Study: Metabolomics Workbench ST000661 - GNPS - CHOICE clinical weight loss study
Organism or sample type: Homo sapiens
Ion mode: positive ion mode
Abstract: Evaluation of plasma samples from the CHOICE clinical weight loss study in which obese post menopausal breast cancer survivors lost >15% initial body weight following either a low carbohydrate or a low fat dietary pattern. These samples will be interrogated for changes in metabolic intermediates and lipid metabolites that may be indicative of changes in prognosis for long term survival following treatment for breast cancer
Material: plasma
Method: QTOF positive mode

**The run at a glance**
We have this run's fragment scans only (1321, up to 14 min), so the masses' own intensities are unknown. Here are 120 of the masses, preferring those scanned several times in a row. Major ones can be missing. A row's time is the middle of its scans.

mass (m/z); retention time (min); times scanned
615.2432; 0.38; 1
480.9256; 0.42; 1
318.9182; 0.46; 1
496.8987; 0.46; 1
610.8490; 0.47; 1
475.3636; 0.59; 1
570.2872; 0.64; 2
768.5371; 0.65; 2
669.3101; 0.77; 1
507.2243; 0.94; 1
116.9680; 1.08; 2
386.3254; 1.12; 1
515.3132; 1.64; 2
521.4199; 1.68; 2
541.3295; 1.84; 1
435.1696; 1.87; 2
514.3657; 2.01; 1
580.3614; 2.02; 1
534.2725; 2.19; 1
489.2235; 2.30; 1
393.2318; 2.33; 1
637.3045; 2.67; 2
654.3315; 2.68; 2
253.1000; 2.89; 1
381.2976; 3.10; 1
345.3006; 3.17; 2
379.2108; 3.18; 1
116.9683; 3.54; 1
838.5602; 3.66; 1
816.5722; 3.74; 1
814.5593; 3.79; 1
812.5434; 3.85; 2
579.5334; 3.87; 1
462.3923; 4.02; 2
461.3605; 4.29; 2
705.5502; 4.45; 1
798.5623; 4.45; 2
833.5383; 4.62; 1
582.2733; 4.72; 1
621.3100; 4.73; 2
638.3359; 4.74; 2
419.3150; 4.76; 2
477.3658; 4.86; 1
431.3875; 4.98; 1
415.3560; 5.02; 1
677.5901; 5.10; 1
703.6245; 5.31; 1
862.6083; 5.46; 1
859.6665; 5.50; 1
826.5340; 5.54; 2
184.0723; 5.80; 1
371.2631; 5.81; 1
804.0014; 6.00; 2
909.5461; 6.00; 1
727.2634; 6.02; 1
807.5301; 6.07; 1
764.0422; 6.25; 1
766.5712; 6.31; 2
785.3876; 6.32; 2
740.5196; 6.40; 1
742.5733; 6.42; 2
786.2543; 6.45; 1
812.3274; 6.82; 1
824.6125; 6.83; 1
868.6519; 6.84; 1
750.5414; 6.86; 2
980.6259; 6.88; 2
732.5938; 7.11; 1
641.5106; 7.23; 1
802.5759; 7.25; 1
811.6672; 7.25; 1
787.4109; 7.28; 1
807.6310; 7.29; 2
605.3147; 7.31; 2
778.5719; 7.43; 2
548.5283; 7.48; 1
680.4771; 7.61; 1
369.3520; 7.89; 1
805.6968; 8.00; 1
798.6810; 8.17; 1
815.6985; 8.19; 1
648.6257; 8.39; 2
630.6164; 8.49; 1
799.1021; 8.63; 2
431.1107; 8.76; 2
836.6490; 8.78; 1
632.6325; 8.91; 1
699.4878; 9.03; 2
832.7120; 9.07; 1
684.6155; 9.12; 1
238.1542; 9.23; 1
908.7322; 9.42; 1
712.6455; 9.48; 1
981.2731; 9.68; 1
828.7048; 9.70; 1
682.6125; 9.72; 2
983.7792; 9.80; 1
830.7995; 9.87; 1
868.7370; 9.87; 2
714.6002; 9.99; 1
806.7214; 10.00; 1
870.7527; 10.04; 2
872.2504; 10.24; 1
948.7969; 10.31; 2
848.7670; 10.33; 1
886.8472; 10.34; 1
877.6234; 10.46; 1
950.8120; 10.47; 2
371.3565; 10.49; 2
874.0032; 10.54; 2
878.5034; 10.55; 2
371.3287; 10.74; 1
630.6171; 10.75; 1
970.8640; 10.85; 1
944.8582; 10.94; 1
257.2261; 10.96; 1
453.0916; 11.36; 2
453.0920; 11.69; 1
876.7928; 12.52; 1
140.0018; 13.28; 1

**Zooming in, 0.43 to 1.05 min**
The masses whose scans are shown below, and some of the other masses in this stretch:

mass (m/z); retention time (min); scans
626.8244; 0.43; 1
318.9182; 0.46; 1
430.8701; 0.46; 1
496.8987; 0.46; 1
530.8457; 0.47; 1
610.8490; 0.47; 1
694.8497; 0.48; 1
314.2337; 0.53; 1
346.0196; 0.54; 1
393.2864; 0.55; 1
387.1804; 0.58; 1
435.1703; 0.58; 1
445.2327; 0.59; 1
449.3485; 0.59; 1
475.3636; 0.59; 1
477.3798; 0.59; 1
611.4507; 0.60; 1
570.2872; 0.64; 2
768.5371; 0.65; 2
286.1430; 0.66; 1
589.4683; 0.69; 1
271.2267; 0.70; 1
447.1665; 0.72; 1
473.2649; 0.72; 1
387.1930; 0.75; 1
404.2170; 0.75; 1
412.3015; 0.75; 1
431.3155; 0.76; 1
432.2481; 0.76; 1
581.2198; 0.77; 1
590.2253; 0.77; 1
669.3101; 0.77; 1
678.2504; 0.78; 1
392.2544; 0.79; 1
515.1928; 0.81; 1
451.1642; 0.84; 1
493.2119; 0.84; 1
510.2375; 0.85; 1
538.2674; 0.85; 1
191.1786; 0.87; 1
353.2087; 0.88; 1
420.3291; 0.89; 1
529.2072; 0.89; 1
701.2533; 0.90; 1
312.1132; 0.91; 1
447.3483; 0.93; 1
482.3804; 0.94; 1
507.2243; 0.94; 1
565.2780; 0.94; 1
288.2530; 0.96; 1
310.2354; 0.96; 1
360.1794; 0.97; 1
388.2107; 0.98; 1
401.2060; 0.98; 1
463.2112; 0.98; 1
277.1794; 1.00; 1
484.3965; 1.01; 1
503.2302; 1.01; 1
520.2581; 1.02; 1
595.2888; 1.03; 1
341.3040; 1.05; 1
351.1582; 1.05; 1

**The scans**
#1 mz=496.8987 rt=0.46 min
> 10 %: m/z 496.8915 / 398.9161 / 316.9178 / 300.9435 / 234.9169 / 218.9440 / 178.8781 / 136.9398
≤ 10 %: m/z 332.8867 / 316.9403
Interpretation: Reads as inorganic or metal-containing ion. (p = 0.80)

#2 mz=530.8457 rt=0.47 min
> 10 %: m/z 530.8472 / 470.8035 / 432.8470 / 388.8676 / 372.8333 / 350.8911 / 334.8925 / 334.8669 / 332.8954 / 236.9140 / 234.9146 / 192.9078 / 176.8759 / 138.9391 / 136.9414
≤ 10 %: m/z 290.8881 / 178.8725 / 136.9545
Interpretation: Reads as inorganic or metal-containing ion. (p = 0.80)

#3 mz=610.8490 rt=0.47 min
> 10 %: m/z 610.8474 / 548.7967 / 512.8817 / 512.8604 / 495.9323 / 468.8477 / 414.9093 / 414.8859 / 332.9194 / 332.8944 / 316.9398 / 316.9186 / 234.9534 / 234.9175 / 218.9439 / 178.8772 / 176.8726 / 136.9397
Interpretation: Reads as inorganic or metal-containing ion. This scan alone may not settle the call. (p = 0.77)

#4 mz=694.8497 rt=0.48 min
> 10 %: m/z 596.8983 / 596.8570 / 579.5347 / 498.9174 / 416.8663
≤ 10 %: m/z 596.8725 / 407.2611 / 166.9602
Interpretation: Reads as inorganic or metal-containing ion. This scan alone may not settle the call. (p = 0.78)

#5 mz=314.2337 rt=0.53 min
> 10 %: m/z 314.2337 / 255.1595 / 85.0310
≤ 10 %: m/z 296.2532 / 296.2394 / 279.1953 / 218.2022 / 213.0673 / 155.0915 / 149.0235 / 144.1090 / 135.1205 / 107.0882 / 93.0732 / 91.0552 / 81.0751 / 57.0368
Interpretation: Best ion formula, uncertain: C17H32NO4+. This scan alone may not settle the call.

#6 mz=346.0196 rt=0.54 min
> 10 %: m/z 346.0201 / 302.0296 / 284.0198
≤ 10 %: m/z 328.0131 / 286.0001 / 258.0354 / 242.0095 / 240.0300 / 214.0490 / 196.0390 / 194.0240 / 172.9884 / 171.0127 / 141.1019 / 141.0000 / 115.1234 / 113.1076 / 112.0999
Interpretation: Reads as metal adduct ion. (p = 0.65)

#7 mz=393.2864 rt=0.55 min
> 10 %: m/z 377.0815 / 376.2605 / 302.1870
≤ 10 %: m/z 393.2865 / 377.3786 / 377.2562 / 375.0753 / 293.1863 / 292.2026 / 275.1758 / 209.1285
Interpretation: [M+NH4]+ of C21H33N3O3; best candidate, uncertain: CC(C)(C)C(=O)Nc1cc(NC(=O)C(C)(C)C)cc(NC(=O)C(C)(C)C)c1. (p = 0.64). Class: Benzene and substituted derivatives.
Candidates for C21H33N3O3 [M+NH4]+, with the chance of each:
- CC(C)(C)C(=O)Nc1cc(NC(=O)C(C)(C)C)cc(NC(=O)C(C)(C)C)c1, p=64%
- N-[3,5-bis(2-methylbutanoylamino)phenyl]-2-methylbutanamide, CCC(C)C(=O)Nc1cc(NC(=O)C(C)CC)cc(NC(=O)C(C)CC)c1, p=5%
- none of these, p=31%
Annotated peaks:
- 209.1285 C11H17N2O2+
- 275.1758 C16H23N2O2+
- 292.2026 C16H26N3O2+
- 293.1863 C16H25N2O3+
- 302.1870 C19H26O3+•
- 376.2605 C21H34N3O3+ loss of NH3
- 377.2562 C20H33N4O3+ loss of CH4
- 393.2865 precursor

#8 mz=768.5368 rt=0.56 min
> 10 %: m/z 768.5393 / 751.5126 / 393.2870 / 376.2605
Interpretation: [2M+NH4]+ of C21H33N3O3; best candidate, uncertain: CC(C)(C)C(=O)Nc1cc(NC(=O)C(C)(C)C)cc(NC(=O)C(C)(C)C)c1. This ion alone may not settle the call. (p = 0.58).
Annotated peaks:
- 376.2605 C21H34N3O3+
- 393.2870 C21H37N4O3+
- 751.5126 C42H67N6O6+ loss of NH3
- 768.5393 precursor

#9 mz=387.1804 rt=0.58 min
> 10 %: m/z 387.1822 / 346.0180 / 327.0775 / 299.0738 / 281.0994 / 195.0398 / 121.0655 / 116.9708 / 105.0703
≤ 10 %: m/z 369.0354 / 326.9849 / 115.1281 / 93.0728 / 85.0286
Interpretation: Ion C22H27O6+, likely [M+H]+ of C22H26O6; structure open. This scan alone may not settle the call. (p = 0.71).
Candidates for C22H26O6 [M+H]+, with the chance of each:
- Cc1ccc(C2OC3COC(c4ccc(C)cc4)OC3C(C(O)CO)O2)cc1, p=32%
- Cc1ccc(C2OC3COC(c4ccccc4C)OC3C(C(O)CO)O2)cc1, p=7%
- Cc1cccc(C2OC3COC(c4cccc(C)c4)OC3C(C(O)CO)O2)c1, p=4%
- none of these, p=57%
Annotated peaks:
- 85.0286 C4H5O2+
- 105.0703 C8H9+
- 121.0655 C8H9O+
- 387.1822 precursor

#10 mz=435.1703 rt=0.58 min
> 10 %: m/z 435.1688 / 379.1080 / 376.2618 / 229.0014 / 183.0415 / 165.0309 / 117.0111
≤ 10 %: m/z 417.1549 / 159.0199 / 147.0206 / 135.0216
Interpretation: Ion C19H33O7P2+, likely [M+H]+ of C19H32O7P2; structure open. (p = 0.93).
Candidates for C19H32O7P2 [M+H]+, with the chance of each:
- CC(C)(C)c1ccc(OP2OCC(CO)(COP(O)O)CO2)c(C(C)(C)C)c1 (in silico), p=20%
- none of these, p=80%
Annotated peaks:
- 135.0216 C4H8O3P+
- 147.0206 C5H8O3P+
- 159.0199 C6H8O3P+
- 165.0309 C5H10O4P+
- 229.0014 C5H11O6P2+
- 379.1080 C15H25O7P2+ loss of C4H8
- 435.1688 precursor

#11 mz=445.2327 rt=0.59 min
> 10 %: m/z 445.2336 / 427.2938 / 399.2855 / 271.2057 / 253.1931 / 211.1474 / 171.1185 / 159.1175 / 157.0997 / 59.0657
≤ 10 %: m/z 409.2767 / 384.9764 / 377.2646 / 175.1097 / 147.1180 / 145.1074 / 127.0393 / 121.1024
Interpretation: Best ion formula, uncertain: C24H33N2O6+. This ion alone may not settle the call. (p = 0.57).
Annotated peaks:
- 121.1024 C9H13+
- 127.0393 C6H7O3+
- 147.1180 C11H15+
- 159.1175 C12H15+
- 211.1474 C16H19+
- 253.1931 C14H25N2O2+
- 271.2057 C19H27O+
- 445.2336 precursor

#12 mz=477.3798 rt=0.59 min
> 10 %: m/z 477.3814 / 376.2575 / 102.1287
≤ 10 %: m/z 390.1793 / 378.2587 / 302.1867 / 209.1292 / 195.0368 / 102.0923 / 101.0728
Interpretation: Small ions: 102.1287 C6H16N+, 102.0923 C5H12NO+. Formula candidates: C27H49N4O3+, score 0.09.

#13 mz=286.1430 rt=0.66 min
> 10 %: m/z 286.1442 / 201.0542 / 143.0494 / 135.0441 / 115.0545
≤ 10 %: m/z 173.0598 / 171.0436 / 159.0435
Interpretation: Piperine, C17H19NO3, [M+H]+, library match (level 2). SMILES c1(C=CC=CC(=O)N2CCCCC2)ccc2c(c1)OCO2.
Annotated peaks:
- 115.0545 C9H7+
- 135.0441 C8H7O2+
- 143.0494 C10H7O+
- 159.0435 C10H7O2+
- 171.0436 C11H7O2+
- 173.0598 C11H9O2+ (*C=CC=Cc1ccc2c(c1)OCO2)
- 201.0542 C12H9O3+ (*C(=O)C=CC=Cc1ccc2c(c1)OCO2)
- 286.1442 precursor

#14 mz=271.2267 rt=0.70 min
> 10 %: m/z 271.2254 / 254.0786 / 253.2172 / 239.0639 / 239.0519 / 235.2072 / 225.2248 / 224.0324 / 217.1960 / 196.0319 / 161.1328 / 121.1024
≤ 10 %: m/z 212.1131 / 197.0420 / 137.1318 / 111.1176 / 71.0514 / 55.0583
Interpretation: Best ion formula, uncertain: C16H31O3+.

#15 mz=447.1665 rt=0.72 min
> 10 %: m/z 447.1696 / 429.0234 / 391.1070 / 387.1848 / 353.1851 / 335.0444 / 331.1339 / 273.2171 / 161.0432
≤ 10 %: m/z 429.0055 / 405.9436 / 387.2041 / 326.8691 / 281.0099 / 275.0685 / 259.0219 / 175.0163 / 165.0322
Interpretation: Losses from the precursor: C4H8 to 391.1070.

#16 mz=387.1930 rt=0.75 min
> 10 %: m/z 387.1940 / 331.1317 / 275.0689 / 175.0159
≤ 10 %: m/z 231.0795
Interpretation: Best ion formula, uncertain: C21H27N2O5+. This scan alone may not settle the call. (p = 0.61).
Annotated peaks:
- 331.1317 C17H19N2O5+ loss of C4H8
- 387.1940 precursor

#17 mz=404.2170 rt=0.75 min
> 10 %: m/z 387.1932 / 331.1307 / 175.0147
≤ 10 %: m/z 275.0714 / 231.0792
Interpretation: Reads as metal adduct ion. (p = 0.57)

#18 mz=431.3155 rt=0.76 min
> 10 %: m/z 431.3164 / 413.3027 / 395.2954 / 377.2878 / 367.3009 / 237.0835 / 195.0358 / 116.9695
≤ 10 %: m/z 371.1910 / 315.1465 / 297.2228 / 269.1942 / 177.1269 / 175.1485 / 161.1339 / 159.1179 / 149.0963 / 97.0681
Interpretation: Best ion formula, uncertain: C27H43O4+. This scan alone may not settle the call.

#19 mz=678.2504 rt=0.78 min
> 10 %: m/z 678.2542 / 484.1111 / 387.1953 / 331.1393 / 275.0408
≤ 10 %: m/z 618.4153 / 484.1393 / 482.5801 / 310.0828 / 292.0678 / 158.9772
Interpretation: Formula candidates: C29H45NO15P+, score 0.18.

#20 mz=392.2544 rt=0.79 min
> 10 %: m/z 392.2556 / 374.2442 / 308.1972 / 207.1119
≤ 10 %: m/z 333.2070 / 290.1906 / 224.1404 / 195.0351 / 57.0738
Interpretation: Ion C21H34N3O4+, likely [M+H]+ of C21H33N3O4; structure open. (p = 0.97).
Candidates for C21H33N3O4 [M+H]+, with the chance of each:
- CC(C)(C)C(=O)Nc1cc(NC(=O)C(C)(C)C)c(O)c(NC(=O)C(C)(C)C)c1 (in silico), p=4%
- CC(C)CC(=O)Nc1cc(NC(=O)CC(C)C)c(O)c(NC(=O)CC(C)C)c1 (in silico), p=4%
- CCCCC(=O)Nc1cc(NC(=O)CCCC)c(O)c(NC(=O)CCCC)c1 (in silico), p=3%
- none of these, p=89%
Annotated peaks:
- 207.1119 C11H15N2O2+
- 224.1404 C11H18N3O2+
- 308.1972 C16H26N3O3+ loss of C5H8O
- 333.2070 C20H29O4+ loss of CH5N3
- 374.2442 C21H32N3O3+ loss of H2O
- 392.2556 precursor

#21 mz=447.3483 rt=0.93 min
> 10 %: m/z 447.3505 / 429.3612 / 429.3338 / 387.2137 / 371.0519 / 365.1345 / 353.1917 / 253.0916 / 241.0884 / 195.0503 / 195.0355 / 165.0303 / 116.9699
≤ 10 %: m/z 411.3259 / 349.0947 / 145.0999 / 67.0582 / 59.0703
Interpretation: Best ion formula, uncertain: C28H47O4+. This scan alone may not settle the call.

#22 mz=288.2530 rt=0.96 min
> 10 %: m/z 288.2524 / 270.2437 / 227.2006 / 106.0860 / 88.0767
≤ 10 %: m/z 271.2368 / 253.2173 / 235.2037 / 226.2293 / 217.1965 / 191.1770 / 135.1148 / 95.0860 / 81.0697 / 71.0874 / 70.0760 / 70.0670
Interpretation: Ion formula C16H34NO3+; adduct and structure open. (p = 1.00). Class: Fatty Acyls.
Annotated peaks:
- 81.0697 C6H9+
- 88.0767 C4H10NO+
- 95.0860 C7H11+
- 106.0860 C4H12NO2+
- 217.1965 C16H25+
- 227.2006 C14H27O2+ loss of C2H7NO
- 253.2173 C16H29O2+ loss of H2O + NH3
- 270.2437 C16H32NO2+ loss of H2O
- 288.2524 precursor

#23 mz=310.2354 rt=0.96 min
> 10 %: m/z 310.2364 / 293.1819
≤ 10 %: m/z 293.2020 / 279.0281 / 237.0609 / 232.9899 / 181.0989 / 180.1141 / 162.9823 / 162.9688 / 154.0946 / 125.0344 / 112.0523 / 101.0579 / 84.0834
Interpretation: Ion formula C16H33NNaO3+; adduct and structure open. This ion alone may not settle the call.

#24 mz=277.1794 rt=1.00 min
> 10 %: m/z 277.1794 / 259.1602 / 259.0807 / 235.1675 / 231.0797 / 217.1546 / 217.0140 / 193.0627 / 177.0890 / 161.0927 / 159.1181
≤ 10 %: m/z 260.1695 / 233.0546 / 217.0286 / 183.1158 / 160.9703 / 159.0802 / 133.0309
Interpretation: Best ion formula, uncertain: C17H25O3+.

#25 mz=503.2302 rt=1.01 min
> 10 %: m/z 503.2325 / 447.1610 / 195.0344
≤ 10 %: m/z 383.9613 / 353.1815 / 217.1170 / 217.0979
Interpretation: Unknown.

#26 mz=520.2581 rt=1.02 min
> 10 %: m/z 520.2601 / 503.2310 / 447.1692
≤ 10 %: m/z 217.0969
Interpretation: No confident match or formula.

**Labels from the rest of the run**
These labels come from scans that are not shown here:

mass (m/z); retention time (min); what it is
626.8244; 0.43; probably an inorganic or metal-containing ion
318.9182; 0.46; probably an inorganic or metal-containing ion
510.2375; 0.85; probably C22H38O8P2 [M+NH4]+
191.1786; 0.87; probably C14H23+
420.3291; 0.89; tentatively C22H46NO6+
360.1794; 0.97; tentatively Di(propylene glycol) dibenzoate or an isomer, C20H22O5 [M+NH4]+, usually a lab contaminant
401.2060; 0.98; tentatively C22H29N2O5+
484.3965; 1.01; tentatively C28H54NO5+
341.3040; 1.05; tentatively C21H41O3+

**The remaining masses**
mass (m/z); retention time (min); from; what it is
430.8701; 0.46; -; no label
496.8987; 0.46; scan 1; probably an inorganic or metal-containing ion
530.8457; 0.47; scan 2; probably an inorganic or metal-containing ion
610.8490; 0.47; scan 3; probably an inorganic or metal-containing ion
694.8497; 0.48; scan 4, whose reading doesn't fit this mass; no label
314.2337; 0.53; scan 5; tentatively C17H32NO4+
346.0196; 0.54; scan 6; probably a metal adduct ion
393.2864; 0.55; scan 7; tentatively CC(C)(C)C(=O)Nc1cc(NC(=O)C(C)(C)C)cc(NC(=O)C(C)(C)C)c1, C21H33N3O3 [M+NH4]+, usually a lab contaminant
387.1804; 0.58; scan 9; probably C22H26O6 [M+H]+
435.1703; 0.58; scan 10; probably C19H32O7P2 [M+H]+
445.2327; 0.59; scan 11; tentatively C24H33N2O6+
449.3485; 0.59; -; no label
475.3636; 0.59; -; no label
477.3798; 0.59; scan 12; no label
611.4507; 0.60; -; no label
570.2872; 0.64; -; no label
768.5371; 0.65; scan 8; tentatively CC(C)(C)C(=O)Nc1cc(NC(=O)C(C)(C)C)cc(NC(=O)C(C)(C)C)c1, C21H33N3O3 [2M+NH4]+, usually a lab contaminant
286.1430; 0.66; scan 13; putatively Piperine, C17H19NO3 [M+H]+
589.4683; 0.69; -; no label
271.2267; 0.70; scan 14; tentatively C16H31O3+
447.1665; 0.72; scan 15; no label
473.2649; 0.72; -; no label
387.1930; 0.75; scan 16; tentatively C21H27N2O5+
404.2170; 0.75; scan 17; probably a metal adduct ion
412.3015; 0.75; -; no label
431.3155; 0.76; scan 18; tentatively C27H43O4+
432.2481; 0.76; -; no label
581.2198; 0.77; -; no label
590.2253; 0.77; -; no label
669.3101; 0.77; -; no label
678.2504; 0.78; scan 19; no label
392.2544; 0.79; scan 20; probably C21H33N3O4 [M+H]+
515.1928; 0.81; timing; probably [M+Na]+ of the molecule that gives 510.2375 (C22H38O8P2)
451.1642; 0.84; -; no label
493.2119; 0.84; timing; probably [M+H]+ of the molecule that gives 510.2375 (C22H38O8P2)
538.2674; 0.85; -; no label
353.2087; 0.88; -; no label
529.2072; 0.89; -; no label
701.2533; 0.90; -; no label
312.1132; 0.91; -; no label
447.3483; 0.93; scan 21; tentatively C28H47O4+
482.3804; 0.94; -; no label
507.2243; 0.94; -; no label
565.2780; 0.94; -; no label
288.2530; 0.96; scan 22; C16H34NO3+
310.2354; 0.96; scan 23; probably C16H33NNaO3+
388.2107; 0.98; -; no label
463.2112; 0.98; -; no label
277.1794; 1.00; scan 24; tentatively C17H25O3+
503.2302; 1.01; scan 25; no label
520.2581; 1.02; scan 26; no label
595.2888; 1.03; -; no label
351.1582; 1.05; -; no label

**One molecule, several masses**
- At 0.85 min, 3 masses probably come from one molecule, C22H38O8P2: 510.2375 [M+NH4]+, 493.2119 [M+H]+ and 515.1928 [M+Na]+.